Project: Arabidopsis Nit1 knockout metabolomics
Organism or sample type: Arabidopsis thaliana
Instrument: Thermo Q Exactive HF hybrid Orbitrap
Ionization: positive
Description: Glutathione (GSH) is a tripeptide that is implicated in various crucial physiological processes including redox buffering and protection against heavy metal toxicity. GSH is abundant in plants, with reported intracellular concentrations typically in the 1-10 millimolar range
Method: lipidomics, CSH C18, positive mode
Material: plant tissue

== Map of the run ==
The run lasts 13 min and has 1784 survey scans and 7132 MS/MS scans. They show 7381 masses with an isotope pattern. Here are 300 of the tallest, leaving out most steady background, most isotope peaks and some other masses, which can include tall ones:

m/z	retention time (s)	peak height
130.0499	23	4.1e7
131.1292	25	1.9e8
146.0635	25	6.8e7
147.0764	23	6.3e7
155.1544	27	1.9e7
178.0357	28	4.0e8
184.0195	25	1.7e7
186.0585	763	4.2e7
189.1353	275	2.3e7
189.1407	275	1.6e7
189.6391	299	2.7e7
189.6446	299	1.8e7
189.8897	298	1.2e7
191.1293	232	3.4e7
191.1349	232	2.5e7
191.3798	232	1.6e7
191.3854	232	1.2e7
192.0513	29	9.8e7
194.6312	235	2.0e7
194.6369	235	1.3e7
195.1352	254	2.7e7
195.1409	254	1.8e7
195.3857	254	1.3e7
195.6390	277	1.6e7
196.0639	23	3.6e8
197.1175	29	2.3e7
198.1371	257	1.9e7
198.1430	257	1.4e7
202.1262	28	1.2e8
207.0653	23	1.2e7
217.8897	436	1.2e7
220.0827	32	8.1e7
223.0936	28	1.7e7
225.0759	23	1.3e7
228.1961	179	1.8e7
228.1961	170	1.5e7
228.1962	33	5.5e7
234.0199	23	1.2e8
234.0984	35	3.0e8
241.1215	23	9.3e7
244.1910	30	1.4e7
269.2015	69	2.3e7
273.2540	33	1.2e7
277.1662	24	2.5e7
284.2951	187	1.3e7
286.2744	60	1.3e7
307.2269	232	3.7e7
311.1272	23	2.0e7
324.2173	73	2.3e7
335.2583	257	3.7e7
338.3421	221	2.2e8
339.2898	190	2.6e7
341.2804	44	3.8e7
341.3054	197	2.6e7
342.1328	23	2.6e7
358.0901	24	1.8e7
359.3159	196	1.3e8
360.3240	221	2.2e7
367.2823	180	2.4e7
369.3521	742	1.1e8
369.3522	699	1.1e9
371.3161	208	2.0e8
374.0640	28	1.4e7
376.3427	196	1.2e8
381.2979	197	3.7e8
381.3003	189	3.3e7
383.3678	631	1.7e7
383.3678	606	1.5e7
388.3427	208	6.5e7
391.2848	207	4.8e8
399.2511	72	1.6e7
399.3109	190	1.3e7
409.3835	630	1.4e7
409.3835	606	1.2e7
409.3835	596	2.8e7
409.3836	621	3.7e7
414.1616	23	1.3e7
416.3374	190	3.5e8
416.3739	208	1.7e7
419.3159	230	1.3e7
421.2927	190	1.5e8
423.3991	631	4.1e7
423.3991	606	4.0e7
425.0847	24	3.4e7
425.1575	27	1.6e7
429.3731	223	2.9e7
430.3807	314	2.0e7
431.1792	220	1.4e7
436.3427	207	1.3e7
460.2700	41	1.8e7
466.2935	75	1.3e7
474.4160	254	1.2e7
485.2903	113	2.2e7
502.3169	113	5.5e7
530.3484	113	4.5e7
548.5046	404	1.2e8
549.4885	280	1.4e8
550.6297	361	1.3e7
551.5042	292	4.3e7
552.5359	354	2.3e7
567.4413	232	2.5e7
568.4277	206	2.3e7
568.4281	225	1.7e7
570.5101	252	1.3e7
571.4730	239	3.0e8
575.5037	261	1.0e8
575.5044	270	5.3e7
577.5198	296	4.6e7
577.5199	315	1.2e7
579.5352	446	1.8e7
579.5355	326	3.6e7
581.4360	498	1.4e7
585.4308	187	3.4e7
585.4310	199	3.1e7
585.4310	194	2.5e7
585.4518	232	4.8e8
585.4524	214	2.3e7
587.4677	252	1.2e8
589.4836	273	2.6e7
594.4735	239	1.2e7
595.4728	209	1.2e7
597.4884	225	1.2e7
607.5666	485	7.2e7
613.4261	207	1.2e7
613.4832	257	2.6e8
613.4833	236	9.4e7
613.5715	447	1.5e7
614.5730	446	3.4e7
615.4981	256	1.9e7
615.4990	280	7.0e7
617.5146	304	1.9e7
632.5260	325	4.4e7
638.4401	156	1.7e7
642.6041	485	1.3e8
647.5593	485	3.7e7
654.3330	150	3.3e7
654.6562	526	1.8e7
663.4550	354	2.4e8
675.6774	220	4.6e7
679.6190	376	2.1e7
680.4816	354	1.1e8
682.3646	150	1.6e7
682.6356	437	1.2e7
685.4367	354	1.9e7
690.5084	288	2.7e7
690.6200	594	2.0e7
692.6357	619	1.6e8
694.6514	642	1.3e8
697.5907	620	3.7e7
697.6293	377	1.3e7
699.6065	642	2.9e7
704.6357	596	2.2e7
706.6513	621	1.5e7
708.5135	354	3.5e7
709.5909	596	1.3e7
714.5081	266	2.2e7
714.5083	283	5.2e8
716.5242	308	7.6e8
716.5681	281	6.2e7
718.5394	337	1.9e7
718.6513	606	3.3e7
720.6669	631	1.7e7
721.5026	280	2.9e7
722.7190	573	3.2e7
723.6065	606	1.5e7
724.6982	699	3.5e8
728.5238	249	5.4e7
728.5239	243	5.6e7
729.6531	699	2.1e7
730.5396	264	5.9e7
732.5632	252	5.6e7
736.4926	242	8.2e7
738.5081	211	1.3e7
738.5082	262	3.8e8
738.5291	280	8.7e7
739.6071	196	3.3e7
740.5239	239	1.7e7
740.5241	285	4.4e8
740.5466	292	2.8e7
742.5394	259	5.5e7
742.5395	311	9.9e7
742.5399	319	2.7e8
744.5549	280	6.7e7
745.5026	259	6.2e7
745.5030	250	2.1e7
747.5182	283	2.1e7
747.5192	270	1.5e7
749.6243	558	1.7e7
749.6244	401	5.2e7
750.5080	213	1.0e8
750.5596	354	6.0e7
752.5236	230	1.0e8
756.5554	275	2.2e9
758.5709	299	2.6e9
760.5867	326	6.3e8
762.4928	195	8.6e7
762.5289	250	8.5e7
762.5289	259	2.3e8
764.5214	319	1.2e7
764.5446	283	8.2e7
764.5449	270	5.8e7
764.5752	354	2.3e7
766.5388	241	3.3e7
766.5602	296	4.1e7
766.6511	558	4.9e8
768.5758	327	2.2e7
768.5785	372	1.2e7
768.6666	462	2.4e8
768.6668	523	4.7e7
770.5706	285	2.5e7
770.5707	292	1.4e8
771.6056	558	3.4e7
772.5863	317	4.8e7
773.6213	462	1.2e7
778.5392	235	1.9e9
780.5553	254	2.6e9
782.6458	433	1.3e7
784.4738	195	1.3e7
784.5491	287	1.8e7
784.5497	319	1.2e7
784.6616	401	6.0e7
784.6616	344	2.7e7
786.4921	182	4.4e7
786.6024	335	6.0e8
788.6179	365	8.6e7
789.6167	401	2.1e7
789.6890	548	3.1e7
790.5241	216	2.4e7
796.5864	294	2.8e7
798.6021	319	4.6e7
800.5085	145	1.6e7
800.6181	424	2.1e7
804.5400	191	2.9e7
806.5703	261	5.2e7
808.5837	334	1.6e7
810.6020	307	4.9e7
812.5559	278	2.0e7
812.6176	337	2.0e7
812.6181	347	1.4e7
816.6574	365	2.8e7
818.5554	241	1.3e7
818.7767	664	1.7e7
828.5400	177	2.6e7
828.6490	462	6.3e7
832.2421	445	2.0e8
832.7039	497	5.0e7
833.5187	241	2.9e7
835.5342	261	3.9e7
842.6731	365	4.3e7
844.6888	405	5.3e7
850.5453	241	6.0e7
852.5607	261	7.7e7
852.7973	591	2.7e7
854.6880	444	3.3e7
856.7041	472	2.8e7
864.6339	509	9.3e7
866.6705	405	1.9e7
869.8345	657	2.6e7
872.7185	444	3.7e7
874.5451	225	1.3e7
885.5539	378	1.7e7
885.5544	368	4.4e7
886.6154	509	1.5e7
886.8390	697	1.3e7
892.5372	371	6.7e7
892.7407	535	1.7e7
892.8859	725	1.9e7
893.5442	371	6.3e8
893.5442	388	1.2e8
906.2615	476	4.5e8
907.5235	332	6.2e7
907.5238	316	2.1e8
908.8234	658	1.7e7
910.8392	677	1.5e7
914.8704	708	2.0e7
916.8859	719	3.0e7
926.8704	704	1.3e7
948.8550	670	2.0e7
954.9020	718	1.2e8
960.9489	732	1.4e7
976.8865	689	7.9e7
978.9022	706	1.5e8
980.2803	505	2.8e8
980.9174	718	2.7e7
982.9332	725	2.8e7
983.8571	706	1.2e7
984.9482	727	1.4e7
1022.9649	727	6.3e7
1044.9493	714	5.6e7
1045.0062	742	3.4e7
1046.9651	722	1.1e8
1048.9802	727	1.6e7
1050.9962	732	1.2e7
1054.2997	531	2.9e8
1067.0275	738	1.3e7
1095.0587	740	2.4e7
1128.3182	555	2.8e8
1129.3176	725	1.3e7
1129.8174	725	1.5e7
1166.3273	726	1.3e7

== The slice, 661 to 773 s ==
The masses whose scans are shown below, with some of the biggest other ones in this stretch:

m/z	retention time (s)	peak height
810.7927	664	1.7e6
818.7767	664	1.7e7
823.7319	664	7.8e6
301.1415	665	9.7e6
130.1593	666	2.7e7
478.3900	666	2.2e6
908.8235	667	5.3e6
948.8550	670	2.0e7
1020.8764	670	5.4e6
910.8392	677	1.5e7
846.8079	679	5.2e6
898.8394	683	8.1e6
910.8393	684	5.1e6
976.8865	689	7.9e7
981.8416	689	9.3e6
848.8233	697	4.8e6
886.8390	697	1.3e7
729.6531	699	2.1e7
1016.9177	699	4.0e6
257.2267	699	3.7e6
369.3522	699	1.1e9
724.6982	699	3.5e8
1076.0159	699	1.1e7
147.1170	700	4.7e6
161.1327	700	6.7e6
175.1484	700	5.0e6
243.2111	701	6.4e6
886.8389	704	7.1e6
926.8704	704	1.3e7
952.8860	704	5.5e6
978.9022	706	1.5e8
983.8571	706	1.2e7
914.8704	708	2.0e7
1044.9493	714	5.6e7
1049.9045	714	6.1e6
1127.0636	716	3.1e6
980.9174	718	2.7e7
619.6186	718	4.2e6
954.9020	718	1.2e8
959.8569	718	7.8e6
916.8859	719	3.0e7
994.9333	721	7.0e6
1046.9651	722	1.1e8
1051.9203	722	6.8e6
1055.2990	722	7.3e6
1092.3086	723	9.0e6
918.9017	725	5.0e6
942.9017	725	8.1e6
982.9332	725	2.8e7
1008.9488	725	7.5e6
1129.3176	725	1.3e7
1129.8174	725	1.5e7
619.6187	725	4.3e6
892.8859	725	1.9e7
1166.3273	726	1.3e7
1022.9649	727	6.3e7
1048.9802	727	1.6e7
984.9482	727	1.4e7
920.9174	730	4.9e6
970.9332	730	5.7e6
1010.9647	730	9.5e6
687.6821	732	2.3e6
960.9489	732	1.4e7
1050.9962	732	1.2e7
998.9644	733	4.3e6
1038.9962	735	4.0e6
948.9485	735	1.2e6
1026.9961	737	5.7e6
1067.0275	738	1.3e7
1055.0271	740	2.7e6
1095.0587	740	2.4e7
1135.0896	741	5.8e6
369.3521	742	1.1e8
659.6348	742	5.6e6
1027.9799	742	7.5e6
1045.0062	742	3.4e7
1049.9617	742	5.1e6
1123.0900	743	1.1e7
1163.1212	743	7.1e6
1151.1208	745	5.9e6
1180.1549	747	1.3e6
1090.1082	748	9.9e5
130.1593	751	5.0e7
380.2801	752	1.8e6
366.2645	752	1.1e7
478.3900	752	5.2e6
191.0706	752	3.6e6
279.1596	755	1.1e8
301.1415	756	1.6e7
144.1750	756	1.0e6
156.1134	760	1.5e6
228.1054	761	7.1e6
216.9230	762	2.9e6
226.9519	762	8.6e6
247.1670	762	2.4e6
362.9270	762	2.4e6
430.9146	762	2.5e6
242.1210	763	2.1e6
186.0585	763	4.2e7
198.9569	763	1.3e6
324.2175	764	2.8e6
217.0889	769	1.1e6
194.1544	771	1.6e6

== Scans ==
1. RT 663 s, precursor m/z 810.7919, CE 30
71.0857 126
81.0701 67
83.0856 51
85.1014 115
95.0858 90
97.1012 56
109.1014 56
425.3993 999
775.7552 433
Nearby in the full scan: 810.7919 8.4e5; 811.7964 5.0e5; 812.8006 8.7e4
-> Ion C51H104NO5+, likely [M+NH4]+ of C51H100O5; structure open. Likely class: Glycerolipids.
Assigned peaks:
  71.0857 = C5H11+
  81.0701 = C6H9+
  83.0856 = C6H11+
  85.1014 = C6H13+
  95.0858 = C7H11+
  97.1012 = C7H13+
  109.1014 = C8H13+
  425.3993 = C27H53O3+
  775.7552 = C51H99O4+ (loss of H2O + NH3)

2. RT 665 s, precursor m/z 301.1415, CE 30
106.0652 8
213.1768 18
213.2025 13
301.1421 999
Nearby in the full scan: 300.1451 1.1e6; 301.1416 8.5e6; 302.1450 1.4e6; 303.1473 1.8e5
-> Best ion formula, uncertain: C16H22NaO4+. A better scan would help confirm this.

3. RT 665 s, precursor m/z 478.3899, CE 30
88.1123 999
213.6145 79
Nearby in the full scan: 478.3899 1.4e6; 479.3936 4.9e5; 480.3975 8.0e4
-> Ion formula C29H52NO4+; adduct and structure open. A better scan would help confirm this.
Assigned peaks:
  88.1123 = C5H14N+

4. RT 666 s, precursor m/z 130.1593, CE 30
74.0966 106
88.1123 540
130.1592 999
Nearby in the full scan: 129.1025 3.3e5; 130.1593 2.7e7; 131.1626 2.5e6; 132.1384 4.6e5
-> Ion formula C8H20N+; adduct and structure open. Likely class: Organonitrogen compounds.
Assigned peaks:
  74.0966 = C4H12N+ (loss of C4H8)
  88.1123 = C5H14N+ (loss of C3H6)
  130.1592 = precursor

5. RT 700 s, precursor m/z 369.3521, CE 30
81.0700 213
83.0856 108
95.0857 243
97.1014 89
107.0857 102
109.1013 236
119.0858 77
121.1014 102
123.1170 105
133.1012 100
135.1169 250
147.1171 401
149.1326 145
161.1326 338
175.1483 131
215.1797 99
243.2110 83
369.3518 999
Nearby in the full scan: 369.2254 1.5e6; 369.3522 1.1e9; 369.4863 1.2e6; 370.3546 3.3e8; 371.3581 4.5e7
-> Ion formula C27H45+; adduct and structure open. Likely class: Steroids and steroid derivatives.
Assigned peaks:
  81.0700 = C6H9+
  83.0856 = C6H11+
  95.0857 = C7H11+
  97.1014 = C7H13+
  107.0857 = C8H11+
  109.1013 = C8H13+
  119.0858 = C9H11+
  121.1014 = C9H13+
  123.1170 = C9H15+
  133.1012 = C10H13+
  135.1169 = C10H15+
  147.1171 = C11H15+
  149.1326 = C11H17+
  161.1326 = C12H17+
  175.1483 = C13H19+ (loss of C14H26)
  215.1797 = C16H23+ (loss of C11H22)
  243.2110 = C18H27+ (loss of C9H18)
  369.3518 = precursor

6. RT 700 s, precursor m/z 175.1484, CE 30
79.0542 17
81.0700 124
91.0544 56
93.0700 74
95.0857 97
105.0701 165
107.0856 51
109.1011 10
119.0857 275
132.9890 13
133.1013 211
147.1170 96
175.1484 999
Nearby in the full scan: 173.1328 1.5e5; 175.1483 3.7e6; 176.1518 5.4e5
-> Elutes with scan 5, whose fragments include this mass, so it may be a piece formed before the scan. From this scan alone: Ion formula C13H19+; adduct and structure open.
Assigned peaks:
  79.0542 = C6H7+ (loss of C7H12)
  81.0700 = C6H9+ (loss of C7H10)
  91.0544 = C7H7+ (loss of C6H12)
  93.0700 = C7H9+ (loss of C6H10)
  95.0857 = C7H11+ (loss of C6H8)
  105.0701 = C8H9+ (loss of C5H10)
  107.0856 = C8H11+ (loss of C5H8)
  119.0857 = C9H11+ (loss of C4H8)
  133.1013 = C10H13+ (loss of C3H6)
  147.1170 = C11H15+ (loss of C2H4)
  175.1484 = precursor

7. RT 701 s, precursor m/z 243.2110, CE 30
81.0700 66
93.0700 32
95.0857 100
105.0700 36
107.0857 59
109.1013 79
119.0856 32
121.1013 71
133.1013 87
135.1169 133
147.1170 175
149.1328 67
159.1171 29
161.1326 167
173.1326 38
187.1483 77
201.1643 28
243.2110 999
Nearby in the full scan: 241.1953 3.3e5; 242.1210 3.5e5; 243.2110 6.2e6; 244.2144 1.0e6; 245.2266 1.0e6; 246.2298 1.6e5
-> Ion formula C18H27+; adduct and structure open.
Assigned peaks:
  81.0700 = C6H9+ (loss of C12H18)
  93.0700 = C7H9+ (loss of C11H18)
  95.0857 = C7H11+ (loss of C11H16)
  105.0700 = C8H9+ (loss of C10H18)
  107.0857 = C8H11+ (loss of C10H16)
  109.1013 = C8H13+ (loss of C10H14)
  119.0856 = C9H11+ (loss of C9H16)
  121.1013 = C9H13+ (loss of C9H14)
  133.1013 = C10H13+ (loss of C8H14)
  135.1169 = C10H15+ (loss of C8H12)
  147.1170 = C11H15+ (loss of C7H12)
  149.1328 = C11H17+ (loss of C7H10)
  159.1171 = C12H15+ (loss of C6H12)
  161.1326 = C12H17+ (loss of C6H10)
  173.1326 = C13H17+ (loss of C5H10)
  187.1483 = C14H19+ (loss of C4H8)
  201.1643 = C15H21+ (loss of C3H6)
  243.2110 = precursor

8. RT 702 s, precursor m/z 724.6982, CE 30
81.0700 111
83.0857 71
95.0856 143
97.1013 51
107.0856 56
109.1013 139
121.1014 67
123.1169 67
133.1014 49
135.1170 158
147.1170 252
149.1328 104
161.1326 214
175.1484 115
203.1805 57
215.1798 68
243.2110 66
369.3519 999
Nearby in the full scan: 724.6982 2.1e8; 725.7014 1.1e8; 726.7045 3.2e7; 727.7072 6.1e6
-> Lipid: CE 22:1 (C49H86O2, [M+NH4]+). Double-bond position and branching are not determined.
Assigned peaks:
  81.0700 = C6H9+
  83.0857 = C6H11+
  95.0856 = C7H11+
  97.1013 = C7H13+
  107.0856 = C8H11+
  109.1013 = C8H13+
  121.1014 = C9H13+
  123.1169 = C9H15+
  133.1014 = C10H13+
  135.1170 = C10H15+
  147.1170 = C11H15+
  149.1328 = C11H17+
  161.1326 = C12H17+
  175.1484 = C13H19+
  203.1805 = C15H23+
  215.1798 = C16H23+
  243.2110 = C18H27+
  369.3519 = C27H45+

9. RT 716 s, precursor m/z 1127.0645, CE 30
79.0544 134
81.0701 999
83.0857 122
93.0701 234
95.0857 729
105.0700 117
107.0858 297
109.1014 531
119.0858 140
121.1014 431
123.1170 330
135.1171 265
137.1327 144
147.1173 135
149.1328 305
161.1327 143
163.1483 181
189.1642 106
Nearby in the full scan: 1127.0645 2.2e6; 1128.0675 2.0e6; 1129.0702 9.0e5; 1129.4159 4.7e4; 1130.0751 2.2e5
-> Best ion formula, uncertain: C80H136NO+.
Assigned peaks:
  79.0544 = C6H7+
  81.0701 = C6H9+
  83.0857 = C6H11+
  93.0701 = C7H9+
  95.0857 = C7H11+
  105.0700 = C8H9+
  107.0858 = C8H11+
  109.1014 = C8H13+
  119.0858 = C9H11+
  121.1014 = C9H13+
  123.1170 = C9H15+
  135.1171 = C10H15+
  137.1327 = C10H17+
  147.1173 = C11H15+
  149.1328 = C11H17+
  161.1327 = C12H17+
  163.1483 = C12H19+
  189.1642 = C14H21+
Chance of each structure for C80H132O [M+NH4]+:
  29% Dolichol-16, CC(C)=CCCC(C)=CCCC(C)=CCCC(C)=CCCC(C)=CCCC(C)=CCCC(C)=CCCC(C)=CCCC(C)=CCCC(C)=CCCC(C)=CCCC(C)=CCCC(C)=CCCC(C)=CCCC(C)=CCCC(C)CCO
  71% other

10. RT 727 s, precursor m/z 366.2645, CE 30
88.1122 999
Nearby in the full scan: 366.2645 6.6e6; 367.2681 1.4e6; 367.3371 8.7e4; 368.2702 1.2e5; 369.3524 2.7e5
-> Best ion formula, uncertain: C21H36NO4+. A better scan would help confirm this.
Assigned peaks:
  88.1122 = C5H14N+
Chance of each structure for C21H32O4 [M+NH4]+:
  10% CC(=O)C1(O)CCC2C3CCC4CC(O)CCC4(C)C3C(=O)CC21C
  90% other

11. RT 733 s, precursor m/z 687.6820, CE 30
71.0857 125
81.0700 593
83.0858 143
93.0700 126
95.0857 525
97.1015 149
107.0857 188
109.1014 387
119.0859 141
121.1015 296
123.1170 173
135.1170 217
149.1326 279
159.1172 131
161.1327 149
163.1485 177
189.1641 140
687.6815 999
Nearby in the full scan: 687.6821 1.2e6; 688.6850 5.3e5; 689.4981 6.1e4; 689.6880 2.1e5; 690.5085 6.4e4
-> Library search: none. Formula candidates: C50H87+ 0.83. Top candidate: [M+H]+ of C50H86. Assuming C50H87+: fragment formulas: 189.1641 C14H21+, 163.1485 C12H19+, 161.1327 C12H17+, 159.1172 C12H15+, 149.1326 C11H17+, 135.1170 C10H15+, 123.1170 C9H15+, 121.1015 C9H13+, 119.0859 C9H11+, 109.1014 C8H13+, 107.0857 C8H11+, 97.1015 C7H13+, 95.0857 C7H11+, 93.0700 C7H9+, 83.0858 C6H11+, 81.0700 C6H9+, 71.0857 C5H11+.

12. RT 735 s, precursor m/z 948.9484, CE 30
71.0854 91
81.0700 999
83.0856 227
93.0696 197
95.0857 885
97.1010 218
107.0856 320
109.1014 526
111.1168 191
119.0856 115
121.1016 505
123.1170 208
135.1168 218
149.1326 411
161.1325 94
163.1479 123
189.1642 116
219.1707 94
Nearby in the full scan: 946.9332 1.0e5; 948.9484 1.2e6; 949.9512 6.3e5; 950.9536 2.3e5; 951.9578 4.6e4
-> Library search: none. No formula scored well. Fragments with one fitting formula: 161.1325 C12H17+, 149.1326 C11H17+, 135.1168 C10H15+, 123.1170 C9H15+, 121.1016 C9H13+, 119.0856 C9H11+, 111.1168 C8H15+, 109.1014 C8H13+, 107.0856 C8H11+, 97.1010 C7H13+, 95.0857 C7H11+, 93.0696 C7H9+, 83.0856 C6H11+, 81.0700 C6H9+, 71.0854 C5H11+.

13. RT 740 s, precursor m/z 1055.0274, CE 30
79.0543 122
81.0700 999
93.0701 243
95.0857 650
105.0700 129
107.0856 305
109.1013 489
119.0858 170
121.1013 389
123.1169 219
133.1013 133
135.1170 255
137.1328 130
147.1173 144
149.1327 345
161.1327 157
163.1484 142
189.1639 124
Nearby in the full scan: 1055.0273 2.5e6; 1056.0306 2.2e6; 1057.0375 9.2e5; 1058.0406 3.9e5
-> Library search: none. No formula scored well. Fragments with one fitting formula: 163.1484 C12H19+, 161.1327 C12H17+, 149.1327 C11H17+, 147.1173 C11H15+, 137.1328 C10H17+, 135.1170 C10H15+, 133.1013 C10H13+, 123.1169 C9H15+, 121.1013 C9H13+, 119.0858 C9H11+, 109.1013 C8H13+, 107.0856 C8H11+, 105.0700 C8H9+, 95.0857 C7H11+, 93.0701 C7H9+, 81.0700 C6H9+, 79.0543 C6H7+.

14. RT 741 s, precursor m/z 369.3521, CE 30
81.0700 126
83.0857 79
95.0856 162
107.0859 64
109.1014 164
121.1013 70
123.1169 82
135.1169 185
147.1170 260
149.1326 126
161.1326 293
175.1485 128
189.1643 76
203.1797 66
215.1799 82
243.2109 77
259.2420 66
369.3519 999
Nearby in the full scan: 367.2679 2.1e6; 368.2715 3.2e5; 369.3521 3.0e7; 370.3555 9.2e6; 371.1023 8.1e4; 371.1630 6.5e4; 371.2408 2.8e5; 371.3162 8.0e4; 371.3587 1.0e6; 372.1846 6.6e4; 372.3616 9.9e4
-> Ion formula C27H45+; adduct and structure open. Likely class: Steroids and steroid derivatives.
Assigned peaks:
  81.0700 = C6H9+
  83.0857 = C6H11+
  95.0856 = C7H11+
  107.0859 = C8H11+
  109.1014 = C8H13+
  121.1013 = C9H13+
  123.1169 = C9H15+
  135.1169 = C10H15+
  147.1170 = C11H15+
  149.1326 = C11H17+
  161.1326 = C12H17+
  175.1485 = C13H19+ (loss of C14H26)
  189.1643 = C14H21+ (loss of C13H24)
  203.1797 = C15H23+ (loss of C12H22)
  215.1799 = C16H23+ (loss of C11H22)
  243.2109 = C18H27+ (loss of C9H18)
  259.2420 = C19H31+ (loss of C8H14)
  369.3519 = precursor

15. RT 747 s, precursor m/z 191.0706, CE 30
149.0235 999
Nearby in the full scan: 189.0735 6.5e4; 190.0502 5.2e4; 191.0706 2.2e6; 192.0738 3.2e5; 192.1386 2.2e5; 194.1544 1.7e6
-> Ion formula C11H11O3+; adduct and structure open.
Assigned peaks:
  149.0235 = C8H5O3+ (loss of C3H6)
Chance of each structure for C11H12O4 [M+H-H2O]+:
  40% 2-propoxycarbonylbenzoic acid, CCCOC(=O)c1ccccc1C(=O)O
  60% other

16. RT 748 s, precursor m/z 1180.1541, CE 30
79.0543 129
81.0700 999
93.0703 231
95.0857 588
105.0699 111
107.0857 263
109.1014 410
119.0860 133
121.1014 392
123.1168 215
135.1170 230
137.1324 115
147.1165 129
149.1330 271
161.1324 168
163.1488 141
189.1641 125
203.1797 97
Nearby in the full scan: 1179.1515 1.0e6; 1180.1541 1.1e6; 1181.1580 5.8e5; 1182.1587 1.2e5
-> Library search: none. No formula scored well. Fragments with one fitting formula: 163.1488 C12H19+, 161.1324 C12H17+, 149.1330 C11H17+, 137.1324 C10H17+, 135.1170 C10H15+, 123.1168 C9H15+, 121.1014 C9H13+, 119.0860 C9H11+, 109.1014 C8H13+, 107.0857 C8H11+, 105.0699 C8H9+, 95.0857 C7H11+, 93.0703 C7H9+, 81.0700 C6H9+, 79.0543 C6H7+.

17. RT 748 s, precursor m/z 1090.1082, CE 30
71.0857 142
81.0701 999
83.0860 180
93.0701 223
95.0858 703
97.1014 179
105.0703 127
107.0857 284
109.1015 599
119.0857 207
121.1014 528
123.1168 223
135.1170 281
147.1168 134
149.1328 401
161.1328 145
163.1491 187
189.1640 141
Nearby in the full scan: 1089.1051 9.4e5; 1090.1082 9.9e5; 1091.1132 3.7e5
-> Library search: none. No formula scored well. Fragments with one fitting formula: 161.1328 C12H17+, 149.1328 C11H17+, 147.1168 C11H15+, 135.1170 C10H15+, 123.1168 C9H15+, 121.1014 C9H13+, 119.0857 C9H11+, 109.1015 C8H13+, 107.0857 C8H11+, 105.0703 C8H9+, 97.1014 C7H13+, 95.0858 C7H11+, 93.0701 C7H9+, 83.0860 C6H11+, 81.0701 C6H9+, 71.0857 C5H11+.

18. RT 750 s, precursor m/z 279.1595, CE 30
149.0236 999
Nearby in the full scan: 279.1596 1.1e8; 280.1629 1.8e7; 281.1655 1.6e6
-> [M+H]+ of C16H22O4; a weak lead is Dibutyl phthalate, CCCCOC(=O)c1ccccc1C(=O)OCCCC or something close to it. Likely class: Benzene and substituted derivatives.
Assigned peaks:
  149.0236 = C8H5O3+ (loss of C8H18O)
Chance of each structure for C16H22O4 [M+H]+:
  47% Dibutyl phthalate, CCCCOC(=O)c1ccccc1C(=O)OCCCC
  6% Diisobutyl phthalate, CC(C)COC(=O)c1ccccc1C(=O)OCC(C)C
  5% Octyl hydrogen phthalate, CCCCCCCCOC(=O)c1ccccc1C(=O)O
  42% other

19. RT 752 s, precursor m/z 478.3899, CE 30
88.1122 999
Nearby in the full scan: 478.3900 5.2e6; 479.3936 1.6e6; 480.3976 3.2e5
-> Ion formula C29H52NO4+; adduct and structure open. Likely class: Steroids and steroid derivatives. A better scan would help confirm this.
Assigned peaks:
  88.1122 = C5H14N+

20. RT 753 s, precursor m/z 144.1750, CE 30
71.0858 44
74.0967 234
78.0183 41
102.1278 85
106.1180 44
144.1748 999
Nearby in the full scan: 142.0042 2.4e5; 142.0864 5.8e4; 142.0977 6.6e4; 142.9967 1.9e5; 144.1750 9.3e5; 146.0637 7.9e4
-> Ion C9H22N+, likely [M+H]+ of C9H21N; structure open. Likely class: Organonitrogen compounds.
Assigned peaks:
  71.0858 = C5H11+ (loss of C4H11N)
  74.0967 = C4H12N+ (loss of C5H10)
  102.1278 = C6H16N+ (loss of C3H6)
  144.1748 = precursor
Chance of each structure for C9H21N [M+H]+:
  33% Tripropylamine, CCCN(CCC)CCC
  8% N-methyl-N-propan-2-ylpentan-3-amine, CCC(CC)N(C)C(C)C
  4% N-methyl-N-propan-2-ylpentan-2-amine, CCCC(C)N(C)C(C)C
  55% other

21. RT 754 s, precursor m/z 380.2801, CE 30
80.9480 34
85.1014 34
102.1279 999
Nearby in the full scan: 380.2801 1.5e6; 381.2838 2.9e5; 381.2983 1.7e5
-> Best ion formula, uncertain: C22H38NO4+.
Assigned peaks:
  102.1279 = C6H16N+

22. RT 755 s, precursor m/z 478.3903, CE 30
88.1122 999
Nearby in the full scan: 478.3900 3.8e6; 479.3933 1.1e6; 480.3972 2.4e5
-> Ion formula C29H52NO4+; adduct and structure open. Likely class: Steroids and steroid derivatives. A better scan would help confirm this.
Assigned peaks:
  88.1122 = C5H14N+

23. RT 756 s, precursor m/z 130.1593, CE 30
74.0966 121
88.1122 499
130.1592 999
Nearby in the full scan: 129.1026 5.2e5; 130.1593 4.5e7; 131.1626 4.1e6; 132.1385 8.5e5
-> Ion formula C8H20N+; adduct and structure open. Likely class: Organonitrogen compounds.
Assigned peaks:
  74.0966 = C4H12N+ (loss of C4H8)
  88.1122 = C5H14N+ (loss of C3H6)
  130.1592 = precursor

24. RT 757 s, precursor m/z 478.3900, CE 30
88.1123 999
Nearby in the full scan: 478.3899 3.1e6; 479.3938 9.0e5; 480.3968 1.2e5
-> Ion formula C29H52NO4+; adduct and structure open. Likely class: Steroids and steroid derivatives. A better scan would help confirm this.
Assigned peaks:
  88.1123 = C5H14N+

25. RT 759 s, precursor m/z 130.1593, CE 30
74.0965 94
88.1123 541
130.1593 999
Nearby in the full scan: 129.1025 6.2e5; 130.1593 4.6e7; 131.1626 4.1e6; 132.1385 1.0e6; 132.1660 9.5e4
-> Ion formula C8H20N+; adduct and structure open. Likely class: Organonitrogen compounds.
Assigned peaks:
  74.0965 = C4H12N+ (loss of C4H8)
  88.1123 = C5H14N+ (loss of C3H6)
  130.1593 = precursor

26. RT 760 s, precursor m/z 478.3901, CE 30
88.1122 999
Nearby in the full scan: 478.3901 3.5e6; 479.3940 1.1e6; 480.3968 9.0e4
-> Best ion formula, uncertain: C29H52NO4+. Likely class: Steroids and steroid derivatives.
Assigned peaks:
  88.1122 = C5H14N+

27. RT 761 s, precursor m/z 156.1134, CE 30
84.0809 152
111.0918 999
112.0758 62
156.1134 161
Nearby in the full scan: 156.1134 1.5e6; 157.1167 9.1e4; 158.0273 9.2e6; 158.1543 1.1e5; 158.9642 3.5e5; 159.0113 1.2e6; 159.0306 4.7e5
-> Ion C7H14N3O+, likely [M+H]+ of C7H13N3O; structure open.
Assigned peaks:
  84.0809 = C5H10N+ (loss of C2H4N2O)
  111.0918 = C6H11N2+ (loss of CH3NO)
  112.0758 = C6H10NO+ (loss of CH4N2)
  156.1134 = precursor

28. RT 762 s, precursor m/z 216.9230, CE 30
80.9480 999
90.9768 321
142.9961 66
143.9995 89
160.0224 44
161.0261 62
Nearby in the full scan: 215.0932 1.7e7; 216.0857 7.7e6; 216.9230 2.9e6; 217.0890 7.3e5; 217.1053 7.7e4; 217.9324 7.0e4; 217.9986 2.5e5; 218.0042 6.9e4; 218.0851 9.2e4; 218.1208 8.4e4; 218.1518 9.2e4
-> Reads as salt cluster ion (C2O2ClF3Na3+).

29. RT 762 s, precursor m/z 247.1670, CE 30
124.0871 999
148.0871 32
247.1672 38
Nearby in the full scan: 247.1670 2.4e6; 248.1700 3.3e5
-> Best ion formula, uncertain: C12H19N6+.
Assigned peaks:
  124.0871 = C6H10N3+ (loss of C6H9N3)
  247.1672 = precursor

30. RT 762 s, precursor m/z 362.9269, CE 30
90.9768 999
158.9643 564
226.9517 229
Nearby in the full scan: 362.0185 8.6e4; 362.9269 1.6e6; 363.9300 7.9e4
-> Reads as salt cluster ion.

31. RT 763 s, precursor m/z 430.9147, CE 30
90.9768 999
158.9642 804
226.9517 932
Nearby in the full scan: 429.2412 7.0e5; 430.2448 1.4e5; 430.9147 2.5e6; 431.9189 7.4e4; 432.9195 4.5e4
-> Reads as salt cluster ion.

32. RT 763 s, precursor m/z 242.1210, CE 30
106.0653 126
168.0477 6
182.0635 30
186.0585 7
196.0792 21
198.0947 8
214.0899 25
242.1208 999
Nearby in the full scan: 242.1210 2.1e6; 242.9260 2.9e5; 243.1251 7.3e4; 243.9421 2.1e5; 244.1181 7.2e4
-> Best ion formula, uncertain: C12H20NO2S+. This spectrum alone may not be enough to confirm it.
Assigned peaks:
  106.0653 = C7H8N+ (loss of C5H12O2S)
  168.0477 = C8H10NOS+ (loss of C4H10O)
  182.0635 = C9H12NOS+ (loss of C3H8O)
  186.0585 = C8H12NO2S+ (loss of C4H8)
  196.0792 = C10H14NOS+ (loss of C2H6O)
  198.0947 = C10H16NOS+ (loss of C2H4O)
  214.0899 = C10H16NO2S+ (loss of C2H4)
  242.1208 = precursor

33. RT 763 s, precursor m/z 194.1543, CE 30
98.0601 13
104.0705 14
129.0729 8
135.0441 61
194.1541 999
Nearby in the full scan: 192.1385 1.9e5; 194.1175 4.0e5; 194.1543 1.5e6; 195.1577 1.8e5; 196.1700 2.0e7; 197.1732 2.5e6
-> Ion formula C12H20NO+; adduct and structure open. A better scan would help confirm this.

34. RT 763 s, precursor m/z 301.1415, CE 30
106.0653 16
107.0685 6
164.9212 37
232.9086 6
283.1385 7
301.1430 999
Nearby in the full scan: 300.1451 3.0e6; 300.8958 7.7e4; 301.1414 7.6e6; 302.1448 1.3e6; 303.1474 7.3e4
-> Best ion formula, uncertain: C16H22NaO4+. A better scan would help confirm this.

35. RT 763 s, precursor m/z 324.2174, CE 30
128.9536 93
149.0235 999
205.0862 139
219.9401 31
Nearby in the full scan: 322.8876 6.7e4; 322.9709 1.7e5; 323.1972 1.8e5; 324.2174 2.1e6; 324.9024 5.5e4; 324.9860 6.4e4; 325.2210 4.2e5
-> Likely Dipentyl phthalate, CCCCCOC(=O)c1ccccc1C(=O)OCCCCC or a close isomer (C18H26O4, [M+NH4]+). Likely class: Benzene and substituted derivatives.
Assigned peaks:
  149.0235 = C8H5O3+

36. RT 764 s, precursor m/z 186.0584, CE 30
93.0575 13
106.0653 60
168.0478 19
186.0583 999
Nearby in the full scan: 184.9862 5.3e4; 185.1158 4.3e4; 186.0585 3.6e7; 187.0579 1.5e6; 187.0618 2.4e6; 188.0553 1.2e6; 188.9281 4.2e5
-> Best ion formula, uncertain: C8H12NO2S+. This spectrum alone may not be enough to confirm it.
Assigned peaks:
  93.0575 = C6H7N+•
  106.0653 = C7H8N+ (loss of CH4O2S)
  168.0478 = C8H10NOS+ (loss of H2O)
  186.0583 = precursor

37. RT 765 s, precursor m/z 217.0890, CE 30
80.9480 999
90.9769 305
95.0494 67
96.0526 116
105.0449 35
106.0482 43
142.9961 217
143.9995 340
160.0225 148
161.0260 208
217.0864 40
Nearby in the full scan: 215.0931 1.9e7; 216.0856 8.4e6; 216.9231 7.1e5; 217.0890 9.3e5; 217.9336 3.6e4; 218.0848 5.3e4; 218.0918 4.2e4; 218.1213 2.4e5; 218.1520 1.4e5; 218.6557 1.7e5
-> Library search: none. No formula scored well. Losses from the precursor: C4H8 to 161.0260. Fragments with one fitting formula: 95.0494 C6H7O+.

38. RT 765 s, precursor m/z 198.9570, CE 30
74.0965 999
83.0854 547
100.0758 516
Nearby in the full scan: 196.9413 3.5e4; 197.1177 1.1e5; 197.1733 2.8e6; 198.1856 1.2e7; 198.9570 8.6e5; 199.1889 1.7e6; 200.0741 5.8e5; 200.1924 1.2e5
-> Reads as salt cluster ion (C2HO3F3Na3+). A better scan would help confirm this. The spectrum may be mixed.

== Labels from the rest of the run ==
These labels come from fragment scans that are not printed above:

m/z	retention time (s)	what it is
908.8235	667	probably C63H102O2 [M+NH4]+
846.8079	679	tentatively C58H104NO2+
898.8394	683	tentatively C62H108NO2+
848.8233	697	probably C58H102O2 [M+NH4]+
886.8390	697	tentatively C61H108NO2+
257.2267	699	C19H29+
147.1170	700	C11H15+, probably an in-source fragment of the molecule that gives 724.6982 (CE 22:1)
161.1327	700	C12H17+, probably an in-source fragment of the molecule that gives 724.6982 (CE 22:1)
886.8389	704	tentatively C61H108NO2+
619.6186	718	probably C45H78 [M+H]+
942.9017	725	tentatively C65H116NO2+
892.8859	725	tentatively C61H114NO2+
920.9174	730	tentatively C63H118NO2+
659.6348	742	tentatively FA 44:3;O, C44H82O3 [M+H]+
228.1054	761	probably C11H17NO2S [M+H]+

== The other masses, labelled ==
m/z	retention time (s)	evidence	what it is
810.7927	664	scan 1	probably C51H100O5 [M+NH4]+
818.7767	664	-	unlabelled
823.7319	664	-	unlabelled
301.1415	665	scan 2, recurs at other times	tentatively C16H22NaO4+ (perhaps background, or a peak's tail)
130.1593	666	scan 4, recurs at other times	C8H20N+ (perhaps background, or a peak's tail)
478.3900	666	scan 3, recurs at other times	probably C29H52NO4+ (perhaps background, or a peak's tail)
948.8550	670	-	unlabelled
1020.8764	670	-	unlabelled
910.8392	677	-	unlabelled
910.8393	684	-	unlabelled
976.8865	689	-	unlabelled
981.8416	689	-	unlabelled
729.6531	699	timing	probably [M+Na]+ of the molecule that gives 724.6982 (CE 22:1)
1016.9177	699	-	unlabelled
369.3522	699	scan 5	C27H45+
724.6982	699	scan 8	CE 22:1, C49H86O2 [M+NH4]+
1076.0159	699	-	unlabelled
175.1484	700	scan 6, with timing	C13H19+, probably an in-source fragment of the molecule that gives 724.6982 (CE 22:1)
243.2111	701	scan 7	C18H27+
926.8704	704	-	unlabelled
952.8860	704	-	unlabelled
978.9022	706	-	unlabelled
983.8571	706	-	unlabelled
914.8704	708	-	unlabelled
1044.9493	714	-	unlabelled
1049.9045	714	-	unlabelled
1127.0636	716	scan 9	tentatively C80H136NO+
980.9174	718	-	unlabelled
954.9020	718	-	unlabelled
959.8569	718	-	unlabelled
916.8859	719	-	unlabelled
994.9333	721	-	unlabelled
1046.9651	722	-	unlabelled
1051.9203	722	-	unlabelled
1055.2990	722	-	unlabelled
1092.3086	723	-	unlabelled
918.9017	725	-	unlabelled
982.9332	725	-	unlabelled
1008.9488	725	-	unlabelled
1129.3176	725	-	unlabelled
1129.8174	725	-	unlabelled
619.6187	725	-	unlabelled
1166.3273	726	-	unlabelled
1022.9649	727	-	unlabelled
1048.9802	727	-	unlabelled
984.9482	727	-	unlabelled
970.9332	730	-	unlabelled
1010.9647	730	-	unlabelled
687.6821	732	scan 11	unlabelled
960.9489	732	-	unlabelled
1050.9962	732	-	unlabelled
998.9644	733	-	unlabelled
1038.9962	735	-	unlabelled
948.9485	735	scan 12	unlabelled
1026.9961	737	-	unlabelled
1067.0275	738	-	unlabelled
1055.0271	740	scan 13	unlabelled
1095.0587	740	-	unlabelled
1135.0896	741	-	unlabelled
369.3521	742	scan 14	C27H45+
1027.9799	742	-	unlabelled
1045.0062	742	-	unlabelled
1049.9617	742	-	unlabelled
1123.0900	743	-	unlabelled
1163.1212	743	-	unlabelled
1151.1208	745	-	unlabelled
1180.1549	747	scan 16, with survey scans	probably an isotope peak of 1179.1523
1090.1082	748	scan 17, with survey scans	probably an isotope peak of 1089.1056
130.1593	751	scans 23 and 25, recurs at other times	C8H20N+ (perhaps background, or a peak's tail)
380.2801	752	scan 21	tentatively C22H38NO4+
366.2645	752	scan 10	tentatively C21H36NO4+
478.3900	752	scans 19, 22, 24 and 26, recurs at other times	probably C29H52NO4+ (perhaps background, or a peak's tail)
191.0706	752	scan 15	C11H11O3+
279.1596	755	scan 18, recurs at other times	tentatively Dibutyl phthalate or an isomer, C16H22O4 [M+H]+, usually a lab contaminant (perhaps background, or a peak's tail)
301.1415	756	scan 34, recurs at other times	tentatively C16H22NaO4+ (perhaps background, or a peak's tail)
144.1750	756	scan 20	probably C9H21N [M+H]+
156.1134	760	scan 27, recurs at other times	probably C7H13N3O [M+H]+ (perhaps background, or a peak's tail)
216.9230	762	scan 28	probably a salt cluster ion
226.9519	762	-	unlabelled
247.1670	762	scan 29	tentatively C12H19N6+
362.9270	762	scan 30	probably a salt cluster ion
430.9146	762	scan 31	probably a salt cluster ion
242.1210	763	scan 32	tentatively C12H20NO2S+
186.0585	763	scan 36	tentatively C8H12NO2S+
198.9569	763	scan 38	probably a salt cluster ion
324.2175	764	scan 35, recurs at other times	likely Dipentyl phthalate or an isomer, C18H26O4 [M+NH4]+, usually a lab contaminant (perhaps background, or a peak's tail)
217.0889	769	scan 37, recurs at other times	unlabelled (perhaps background, or a peak's tail)
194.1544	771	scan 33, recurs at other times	probably C12H20NO+ (perhaps background, or a peak's tail)

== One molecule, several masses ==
- At 699 s, 5 masses probably come from one molecule, CE 22:1 (C49H86O2): 724.6982 [M+NH4]+, 729.6531 [M+Na]+, 147.1170 fragment, 161.1327 fragment and 175.1484 fragment.